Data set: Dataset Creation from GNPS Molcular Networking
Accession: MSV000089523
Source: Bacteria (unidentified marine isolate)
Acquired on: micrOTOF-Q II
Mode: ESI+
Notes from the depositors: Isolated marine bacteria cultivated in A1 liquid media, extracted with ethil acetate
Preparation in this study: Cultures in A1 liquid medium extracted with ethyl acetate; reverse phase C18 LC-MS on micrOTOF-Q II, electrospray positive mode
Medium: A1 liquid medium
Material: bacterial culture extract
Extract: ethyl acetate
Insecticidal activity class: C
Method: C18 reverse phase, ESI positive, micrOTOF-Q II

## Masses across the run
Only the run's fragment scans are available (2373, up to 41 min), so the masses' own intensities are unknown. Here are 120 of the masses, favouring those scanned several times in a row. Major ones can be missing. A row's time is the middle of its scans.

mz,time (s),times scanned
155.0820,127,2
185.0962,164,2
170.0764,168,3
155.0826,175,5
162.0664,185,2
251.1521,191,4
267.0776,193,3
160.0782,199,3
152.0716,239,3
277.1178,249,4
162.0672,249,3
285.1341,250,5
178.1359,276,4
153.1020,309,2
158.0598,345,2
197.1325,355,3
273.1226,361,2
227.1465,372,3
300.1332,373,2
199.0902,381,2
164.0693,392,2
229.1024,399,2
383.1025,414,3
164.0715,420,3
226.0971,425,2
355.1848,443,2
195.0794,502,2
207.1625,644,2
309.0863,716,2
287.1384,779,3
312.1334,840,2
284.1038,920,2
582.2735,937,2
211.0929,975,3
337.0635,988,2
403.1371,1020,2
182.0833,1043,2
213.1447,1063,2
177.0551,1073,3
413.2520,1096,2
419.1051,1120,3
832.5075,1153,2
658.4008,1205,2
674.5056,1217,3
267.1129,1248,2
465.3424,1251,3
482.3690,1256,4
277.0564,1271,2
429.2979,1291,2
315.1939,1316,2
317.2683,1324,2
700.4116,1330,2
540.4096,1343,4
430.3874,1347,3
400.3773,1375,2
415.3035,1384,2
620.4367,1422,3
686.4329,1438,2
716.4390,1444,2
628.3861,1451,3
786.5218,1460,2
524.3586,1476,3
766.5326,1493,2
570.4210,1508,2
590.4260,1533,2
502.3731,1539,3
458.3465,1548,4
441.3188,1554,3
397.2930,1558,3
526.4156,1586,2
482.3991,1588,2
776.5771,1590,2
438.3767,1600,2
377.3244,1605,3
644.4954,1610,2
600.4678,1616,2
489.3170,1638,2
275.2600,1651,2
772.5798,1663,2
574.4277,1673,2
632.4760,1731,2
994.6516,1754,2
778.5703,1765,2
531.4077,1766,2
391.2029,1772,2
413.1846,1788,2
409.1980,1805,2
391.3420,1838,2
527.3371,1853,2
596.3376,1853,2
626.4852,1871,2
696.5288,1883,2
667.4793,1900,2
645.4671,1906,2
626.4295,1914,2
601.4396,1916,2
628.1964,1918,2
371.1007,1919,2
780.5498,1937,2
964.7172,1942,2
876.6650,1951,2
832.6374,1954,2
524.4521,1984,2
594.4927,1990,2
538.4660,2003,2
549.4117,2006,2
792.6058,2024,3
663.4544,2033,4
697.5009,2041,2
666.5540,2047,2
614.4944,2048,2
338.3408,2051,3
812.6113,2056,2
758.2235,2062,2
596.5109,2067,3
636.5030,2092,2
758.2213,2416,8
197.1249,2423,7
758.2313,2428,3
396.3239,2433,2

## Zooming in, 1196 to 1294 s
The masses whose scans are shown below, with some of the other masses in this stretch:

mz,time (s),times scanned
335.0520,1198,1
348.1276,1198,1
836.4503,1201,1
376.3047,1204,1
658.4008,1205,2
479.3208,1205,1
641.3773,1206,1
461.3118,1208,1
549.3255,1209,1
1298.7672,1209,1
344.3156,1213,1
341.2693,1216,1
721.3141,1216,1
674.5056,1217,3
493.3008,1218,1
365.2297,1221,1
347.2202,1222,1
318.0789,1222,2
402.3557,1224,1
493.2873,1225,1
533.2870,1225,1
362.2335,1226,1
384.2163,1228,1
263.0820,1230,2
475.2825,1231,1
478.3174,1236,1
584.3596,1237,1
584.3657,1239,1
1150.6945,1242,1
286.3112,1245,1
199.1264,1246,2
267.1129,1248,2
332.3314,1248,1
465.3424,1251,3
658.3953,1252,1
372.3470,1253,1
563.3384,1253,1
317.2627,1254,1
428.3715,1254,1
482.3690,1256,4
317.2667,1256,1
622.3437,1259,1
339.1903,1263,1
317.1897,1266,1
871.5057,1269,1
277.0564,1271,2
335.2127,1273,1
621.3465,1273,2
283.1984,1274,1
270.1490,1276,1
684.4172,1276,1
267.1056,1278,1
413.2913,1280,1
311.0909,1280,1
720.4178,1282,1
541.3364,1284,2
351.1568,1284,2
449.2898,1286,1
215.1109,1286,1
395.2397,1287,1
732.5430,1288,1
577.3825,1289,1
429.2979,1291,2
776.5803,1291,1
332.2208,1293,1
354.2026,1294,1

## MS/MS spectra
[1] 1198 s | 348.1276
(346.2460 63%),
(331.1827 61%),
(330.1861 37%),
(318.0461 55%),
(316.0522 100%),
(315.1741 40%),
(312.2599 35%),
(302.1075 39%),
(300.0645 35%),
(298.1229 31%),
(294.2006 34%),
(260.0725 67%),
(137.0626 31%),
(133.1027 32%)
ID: Ion formula probably C18H19N3NaO3+. This ion alone may not settle the call. Much of the strong signal is not assigned to this ion.

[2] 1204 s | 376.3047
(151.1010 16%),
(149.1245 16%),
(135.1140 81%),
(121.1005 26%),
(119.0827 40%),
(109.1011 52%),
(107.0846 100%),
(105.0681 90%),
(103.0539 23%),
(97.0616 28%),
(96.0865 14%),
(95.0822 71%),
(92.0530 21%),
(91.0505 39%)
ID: Ion formula probably C20H42NO5+. Much of the strong signal is not assigned to this ion.

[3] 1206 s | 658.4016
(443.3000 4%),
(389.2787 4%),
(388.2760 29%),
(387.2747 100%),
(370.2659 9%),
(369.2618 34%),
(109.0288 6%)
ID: Ion formula probably C30H60NO14+.
Peaks: 109.0288 = C6H5O2+; 387.2747 = C21H39O6+

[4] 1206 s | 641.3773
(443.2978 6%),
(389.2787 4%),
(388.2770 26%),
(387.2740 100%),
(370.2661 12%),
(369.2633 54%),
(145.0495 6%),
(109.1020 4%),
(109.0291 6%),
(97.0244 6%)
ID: Ion formula probably C30H57O14+.
Peaks: 109.0291 = C6H5O2+; 109.1020 = C8H13+; 145.0495 = C6H9O4+; 369.2633 = C21H37O5+; 387.2740 = C21H39O6+; 443.2978 = C24H43O7+ loss of C6H14O7

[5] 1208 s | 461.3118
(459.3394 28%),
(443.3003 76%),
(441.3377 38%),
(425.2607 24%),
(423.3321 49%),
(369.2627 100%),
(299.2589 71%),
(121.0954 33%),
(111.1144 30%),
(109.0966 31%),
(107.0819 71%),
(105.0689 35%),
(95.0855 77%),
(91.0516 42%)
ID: Mass differences fit H2O to 443.3003, C6H10O5 to 299.2589. Low-mass fragments fit 111.1144 C8H15+. Tentative formulas, best first: C25H41N4O4+ 0.24.

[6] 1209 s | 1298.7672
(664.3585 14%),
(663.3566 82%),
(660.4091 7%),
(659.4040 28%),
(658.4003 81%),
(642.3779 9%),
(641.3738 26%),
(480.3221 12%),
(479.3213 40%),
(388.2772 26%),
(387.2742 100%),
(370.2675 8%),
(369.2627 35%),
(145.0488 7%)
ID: Ion formula probably C60H116NO28+. This ion alone may not settle the call. Much of the strong signal is not assigned to this ion.

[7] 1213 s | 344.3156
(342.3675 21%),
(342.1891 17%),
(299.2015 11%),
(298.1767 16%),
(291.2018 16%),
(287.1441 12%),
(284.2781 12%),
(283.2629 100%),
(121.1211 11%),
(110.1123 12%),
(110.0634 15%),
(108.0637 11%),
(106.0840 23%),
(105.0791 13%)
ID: Low-mass fragments fit 108.0637 C3H10NO3+, 106.0840 C4H12NO2+. Tentative formulas, best first: C20H42NO3+ 0.17.

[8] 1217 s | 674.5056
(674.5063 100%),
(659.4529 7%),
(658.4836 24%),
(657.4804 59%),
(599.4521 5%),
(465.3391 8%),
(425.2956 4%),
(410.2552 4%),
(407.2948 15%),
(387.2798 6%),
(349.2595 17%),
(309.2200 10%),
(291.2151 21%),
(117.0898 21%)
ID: Mass differences fit NH3 to 657.4804. Tentative formulas, best first: C39H68N3O6+ 0.14.

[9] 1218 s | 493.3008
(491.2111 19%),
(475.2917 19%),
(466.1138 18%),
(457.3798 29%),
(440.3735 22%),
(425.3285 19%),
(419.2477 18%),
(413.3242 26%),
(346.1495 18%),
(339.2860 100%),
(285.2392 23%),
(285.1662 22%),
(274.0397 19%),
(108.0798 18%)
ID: Mass differences fit H2O to 475.2917.

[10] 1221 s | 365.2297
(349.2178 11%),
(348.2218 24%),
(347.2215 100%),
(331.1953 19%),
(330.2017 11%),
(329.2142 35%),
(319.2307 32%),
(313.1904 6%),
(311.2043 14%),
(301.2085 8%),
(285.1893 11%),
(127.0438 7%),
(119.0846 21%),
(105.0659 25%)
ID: Ion formula probably C21H33O5+.

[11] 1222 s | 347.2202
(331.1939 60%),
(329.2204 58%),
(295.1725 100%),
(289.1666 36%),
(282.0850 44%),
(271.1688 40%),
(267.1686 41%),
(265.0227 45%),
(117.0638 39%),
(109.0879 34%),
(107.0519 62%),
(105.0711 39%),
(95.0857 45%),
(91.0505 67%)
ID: Ion formula probably C21H31O4+. This ion alone may not settle the call. Much of the strong signal is not assigned to this ion.

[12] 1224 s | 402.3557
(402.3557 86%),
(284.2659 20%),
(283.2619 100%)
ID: Ion formula probably C23H48NO4+. This scan alone may not settle the call. Estimated probability 0.63.
Peaks: 283.2619 = C18H35O2+ loss of C5H13NO2; 402.3557 = C23H48NO4+ precursor
Possible structures (probability): 2-hexadecanoyloxyethyl-bis(2-hydroxyethyl)-methylazanium, CCCCCCCCCCCCCCCC(=O)OCC[N+](C)(CCO)CCO as [M]+ 36%; 2-[2-[2-(methylamino)ethoxy]ethoxy]ethyl hexadecanoate, CCCCCCCCCCCCCCCC(=O)OCCOCCOCCNC as [M+H]+ 3%; other 61%

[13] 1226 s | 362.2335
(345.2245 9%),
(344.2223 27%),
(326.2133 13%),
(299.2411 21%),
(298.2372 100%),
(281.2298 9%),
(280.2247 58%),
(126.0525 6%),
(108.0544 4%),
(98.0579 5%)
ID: Ion C18H36NO4S+, likely [M+H]+ of C18H35NO4S; structure open. Estimated probability 0.93.
Peaks: 98.0579 = C5H8NO+; 126.0525 = C6H8NO2+; 280.2247 = C17H30NO2+; 298.2372 = C17H32NO3+ loss of CH4OS; 326.2133 = C18H32NO2S+ loss of 2 H2O; 344.2223 = C18H34NO3S+ loss of H2O
Possible structures for C18H35NO4S [M+H]+ (probability): C[S+]([O-])CCCNC(=O)CCCCCCCCCCCCC(=O)O (in silico) 13%; other 87%

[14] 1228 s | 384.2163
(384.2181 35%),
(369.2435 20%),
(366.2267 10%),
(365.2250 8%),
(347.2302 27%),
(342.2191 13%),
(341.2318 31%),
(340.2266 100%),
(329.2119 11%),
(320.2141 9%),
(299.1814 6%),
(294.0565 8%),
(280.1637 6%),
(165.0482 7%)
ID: Elutes with scan 13, and the two masses fit one molecule, C18H35NO4S, as [M+H]+ there and [M+Na]+ here. The ion is then C18H35NNaO4S+.
Peaks: 340.2266 = C17H35NNaO2S+ loss of CO2; 384.2181 = C18H35NNaO4S+ precursor

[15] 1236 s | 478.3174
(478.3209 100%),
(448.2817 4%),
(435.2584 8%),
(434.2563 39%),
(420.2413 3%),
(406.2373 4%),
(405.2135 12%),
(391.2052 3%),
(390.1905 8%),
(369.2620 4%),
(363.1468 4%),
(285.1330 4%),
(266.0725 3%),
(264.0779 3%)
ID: Likely CCN=C1C=CC(=C(c2ccc(N(CC)CC)cc2)c2ccc(N(CC)CC)cc2)c2ccccc21 (C33H39N3, [M+H]+). Estimated probability 0.71.
Peaks: 420.2413 = C29H30N3+ loss of C4H10; 434.2563 = C30H32N3+ loss of C3H8; 478.3209 = C33H40N3+ precursor
Possible structures for C33H39N3 [M+H]+ (probability): CCN=C1C=CC(=C(c2ccc(N(CC)CC)cc2)c2ccc(N(CC)CC)cc2)c2ccccc21 71%; other 29%

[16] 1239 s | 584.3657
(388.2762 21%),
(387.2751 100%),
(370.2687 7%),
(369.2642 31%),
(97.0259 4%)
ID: The ion is best explained as C27H54NO12+.

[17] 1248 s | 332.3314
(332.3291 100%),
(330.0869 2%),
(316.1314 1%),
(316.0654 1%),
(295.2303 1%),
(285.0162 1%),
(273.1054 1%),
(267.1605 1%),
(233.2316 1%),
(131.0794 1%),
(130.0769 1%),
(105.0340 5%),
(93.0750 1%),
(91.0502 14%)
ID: Composition C23H42N+; not identified further. This scan alone may not settle the call.

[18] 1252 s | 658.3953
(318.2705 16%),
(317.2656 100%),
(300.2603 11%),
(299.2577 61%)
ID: Ion formula probably C30H60NO14+.
Peaks: 299.2577 = C18H35O3+; 317.2656 = C18H37O4+

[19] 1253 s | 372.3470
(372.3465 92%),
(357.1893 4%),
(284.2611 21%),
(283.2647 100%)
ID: Ion formula probably C22H46NO3+. This scan alone may not settle the call. Estimated probability 0.82.
Peaks: 283.2647 = C18H35O2+ loss of C4H11NO; 372.3465 = C22H46NO3+ precursor

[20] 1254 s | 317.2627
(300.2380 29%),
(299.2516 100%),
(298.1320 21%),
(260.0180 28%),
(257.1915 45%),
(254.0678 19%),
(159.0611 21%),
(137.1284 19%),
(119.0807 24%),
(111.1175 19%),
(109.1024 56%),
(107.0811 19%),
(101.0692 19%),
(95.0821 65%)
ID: Mass differences fit H2O to 299.2516. Low-mass fragments fit 111.1175 C8H15+, 109.1024 C8H13+, 101.0692 C4H9N2O+.

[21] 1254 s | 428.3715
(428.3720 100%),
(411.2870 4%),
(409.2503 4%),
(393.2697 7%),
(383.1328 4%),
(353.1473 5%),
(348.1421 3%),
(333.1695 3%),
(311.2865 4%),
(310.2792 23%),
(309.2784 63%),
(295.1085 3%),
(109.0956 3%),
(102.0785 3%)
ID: Ion formula probably C25H50NO4+. Estimated probability 0.54.
Peaks: 309.2784 = C20H37O2+ loss of C5H13NO2; 428.3720 = C25H50NO4+ precursor

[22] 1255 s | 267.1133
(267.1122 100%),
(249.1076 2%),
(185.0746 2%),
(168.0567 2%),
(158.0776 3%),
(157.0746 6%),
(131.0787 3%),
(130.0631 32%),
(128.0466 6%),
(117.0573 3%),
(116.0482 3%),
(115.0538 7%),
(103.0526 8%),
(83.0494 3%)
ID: Ion C16H15N2O2+, likely [M+H]+ of C16H14N2O2; structure open. Estimated probability 0.81.
Peaks: 83.0494 = C5H7O+ loss of C11H8N2O; 103.0526 = C8H7+ loss of C8H8N2O2; 115.0538 = C9H7+ loss of C7H8N2O2; 116.0482 = C8H6N+ loss of C8H9NO2; 130.0631 = C9H8N+ loss of C7H7NO2; 157.0746 = C10H9N2+ loss of C6H6O2; 267.1122 = C16H15N2O2+ precursor

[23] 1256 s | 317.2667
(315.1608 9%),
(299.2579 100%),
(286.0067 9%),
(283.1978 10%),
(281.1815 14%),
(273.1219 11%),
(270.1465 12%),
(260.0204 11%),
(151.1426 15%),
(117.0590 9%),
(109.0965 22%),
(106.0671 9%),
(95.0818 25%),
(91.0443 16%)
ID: A weak lead: MG 15:0, C18H36O4, [M+H]+.

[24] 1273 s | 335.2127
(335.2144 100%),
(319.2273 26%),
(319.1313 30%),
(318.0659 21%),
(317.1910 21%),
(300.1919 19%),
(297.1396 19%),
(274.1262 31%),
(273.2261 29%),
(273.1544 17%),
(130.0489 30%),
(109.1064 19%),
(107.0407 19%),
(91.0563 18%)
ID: Unknown.

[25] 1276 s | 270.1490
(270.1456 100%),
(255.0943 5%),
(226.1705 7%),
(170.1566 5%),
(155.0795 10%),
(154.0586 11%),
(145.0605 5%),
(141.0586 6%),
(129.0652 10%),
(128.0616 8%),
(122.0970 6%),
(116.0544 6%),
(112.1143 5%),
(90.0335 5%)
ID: Ion formula probably C17H20NO2+.

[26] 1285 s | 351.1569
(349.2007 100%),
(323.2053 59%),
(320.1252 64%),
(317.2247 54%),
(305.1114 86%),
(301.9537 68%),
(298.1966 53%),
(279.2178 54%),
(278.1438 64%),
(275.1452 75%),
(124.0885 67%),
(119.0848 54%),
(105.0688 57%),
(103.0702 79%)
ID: Mass differences fit C2H6O to 305.1114.

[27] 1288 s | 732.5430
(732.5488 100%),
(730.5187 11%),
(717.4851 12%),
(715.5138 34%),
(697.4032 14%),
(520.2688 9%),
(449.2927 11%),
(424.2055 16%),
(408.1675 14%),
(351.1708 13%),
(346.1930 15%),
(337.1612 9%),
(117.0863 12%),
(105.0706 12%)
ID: Mass differences fit NH3 to 715.5138. Tentative formulas, best first: C43H74NO8+ 0.26.

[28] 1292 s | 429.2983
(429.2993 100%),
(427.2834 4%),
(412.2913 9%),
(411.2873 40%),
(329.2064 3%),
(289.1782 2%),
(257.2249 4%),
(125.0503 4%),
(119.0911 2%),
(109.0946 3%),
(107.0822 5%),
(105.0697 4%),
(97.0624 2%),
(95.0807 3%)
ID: Mass differences fit H2O to 411.2873.

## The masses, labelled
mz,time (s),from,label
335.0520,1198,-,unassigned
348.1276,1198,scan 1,tentatively C18H19N3NaO3+ (the spectrum may be mixed)
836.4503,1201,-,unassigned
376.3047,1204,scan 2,tentatively C20H42NO5+ (the spectrum may be mixed)
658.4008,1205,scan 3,tentatively C30H60NO14+
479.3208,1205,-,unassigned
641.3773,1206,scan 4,tentatively C30H57O14+
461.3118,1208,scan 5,unassigned
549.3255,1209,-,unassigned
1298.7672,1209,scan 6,tentatively C60H116NO28+ (the spectrum may be mixed)
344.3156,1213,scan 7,unassigned
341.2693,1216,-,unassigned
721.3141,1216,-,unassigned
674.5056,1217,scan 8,unassigned
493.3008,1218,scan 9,unassigned
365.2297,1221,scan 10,tentatively C21H33O5+
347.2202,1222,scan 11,tentatively C21H31O4+ (the spectrum may be mixed)
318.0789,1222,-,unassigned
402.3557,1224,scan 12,tentatively C23H48NO4+
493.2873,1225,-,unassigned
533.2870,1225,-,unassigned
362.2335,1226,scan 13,probably C18H35NO4S [M+H]+
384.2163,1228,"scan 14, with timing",probably [M+Na]+ of the molecule that gives 362.2335 (C18H35NO4S)
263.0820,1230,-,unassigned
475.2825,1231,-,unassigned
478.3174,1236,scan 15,"likely CCN=C1C=CC(=C(c2ccc(N(CC)CC)cc2)c2ccc(N(CC)CC)cc2)c2ccccc21, C33H39N3 [M+H]+, usually a lab contaminant"
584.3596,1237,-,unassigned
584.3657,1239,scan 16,C27H54NO12+
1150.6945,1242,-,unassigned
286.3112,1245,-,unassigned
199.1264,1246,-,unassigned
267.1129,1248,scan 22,probably C16H14N2O2 [M+H]+
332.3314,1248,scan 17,probably C23H42N+
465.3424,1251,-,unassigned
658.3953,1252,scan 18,tentatively C30H60NO14+
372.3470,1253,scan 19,tentatively C22H46NO3+
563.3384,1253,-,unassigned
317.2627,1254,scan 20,unassigned
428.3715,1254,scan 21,tentatively C25H50NO4+
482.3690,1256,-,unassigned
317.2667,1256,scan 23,"tentatively MG 15:0, C18H36O4 [M+H]+"
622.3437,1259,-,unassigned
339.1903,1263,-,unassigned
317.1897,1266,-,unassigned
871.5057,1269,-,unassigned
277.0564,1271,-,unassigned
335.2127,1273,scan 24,unassigned
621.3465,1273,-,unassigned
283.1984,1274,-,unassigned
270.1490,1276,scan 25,tentatively C17H20NO2+
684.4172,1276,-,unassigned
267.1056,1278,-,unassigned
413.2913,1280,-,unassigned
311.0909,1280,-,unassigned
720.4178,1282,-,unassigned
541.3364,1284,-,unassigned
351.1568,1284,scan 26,unassigned
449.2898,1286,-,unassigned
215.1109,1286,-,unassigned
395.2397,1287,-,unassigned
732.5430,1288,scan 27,unassigned
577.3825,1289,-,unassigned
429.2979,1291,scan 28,unassigned
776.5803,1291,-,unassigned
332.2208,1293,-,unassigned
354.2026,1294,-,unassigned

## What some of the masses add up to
- At 1226 s, 2 masses probably come from one molecule, C18H35NO4S: 362.2335 [M+H]+ and 384.2163 [M+Na]+.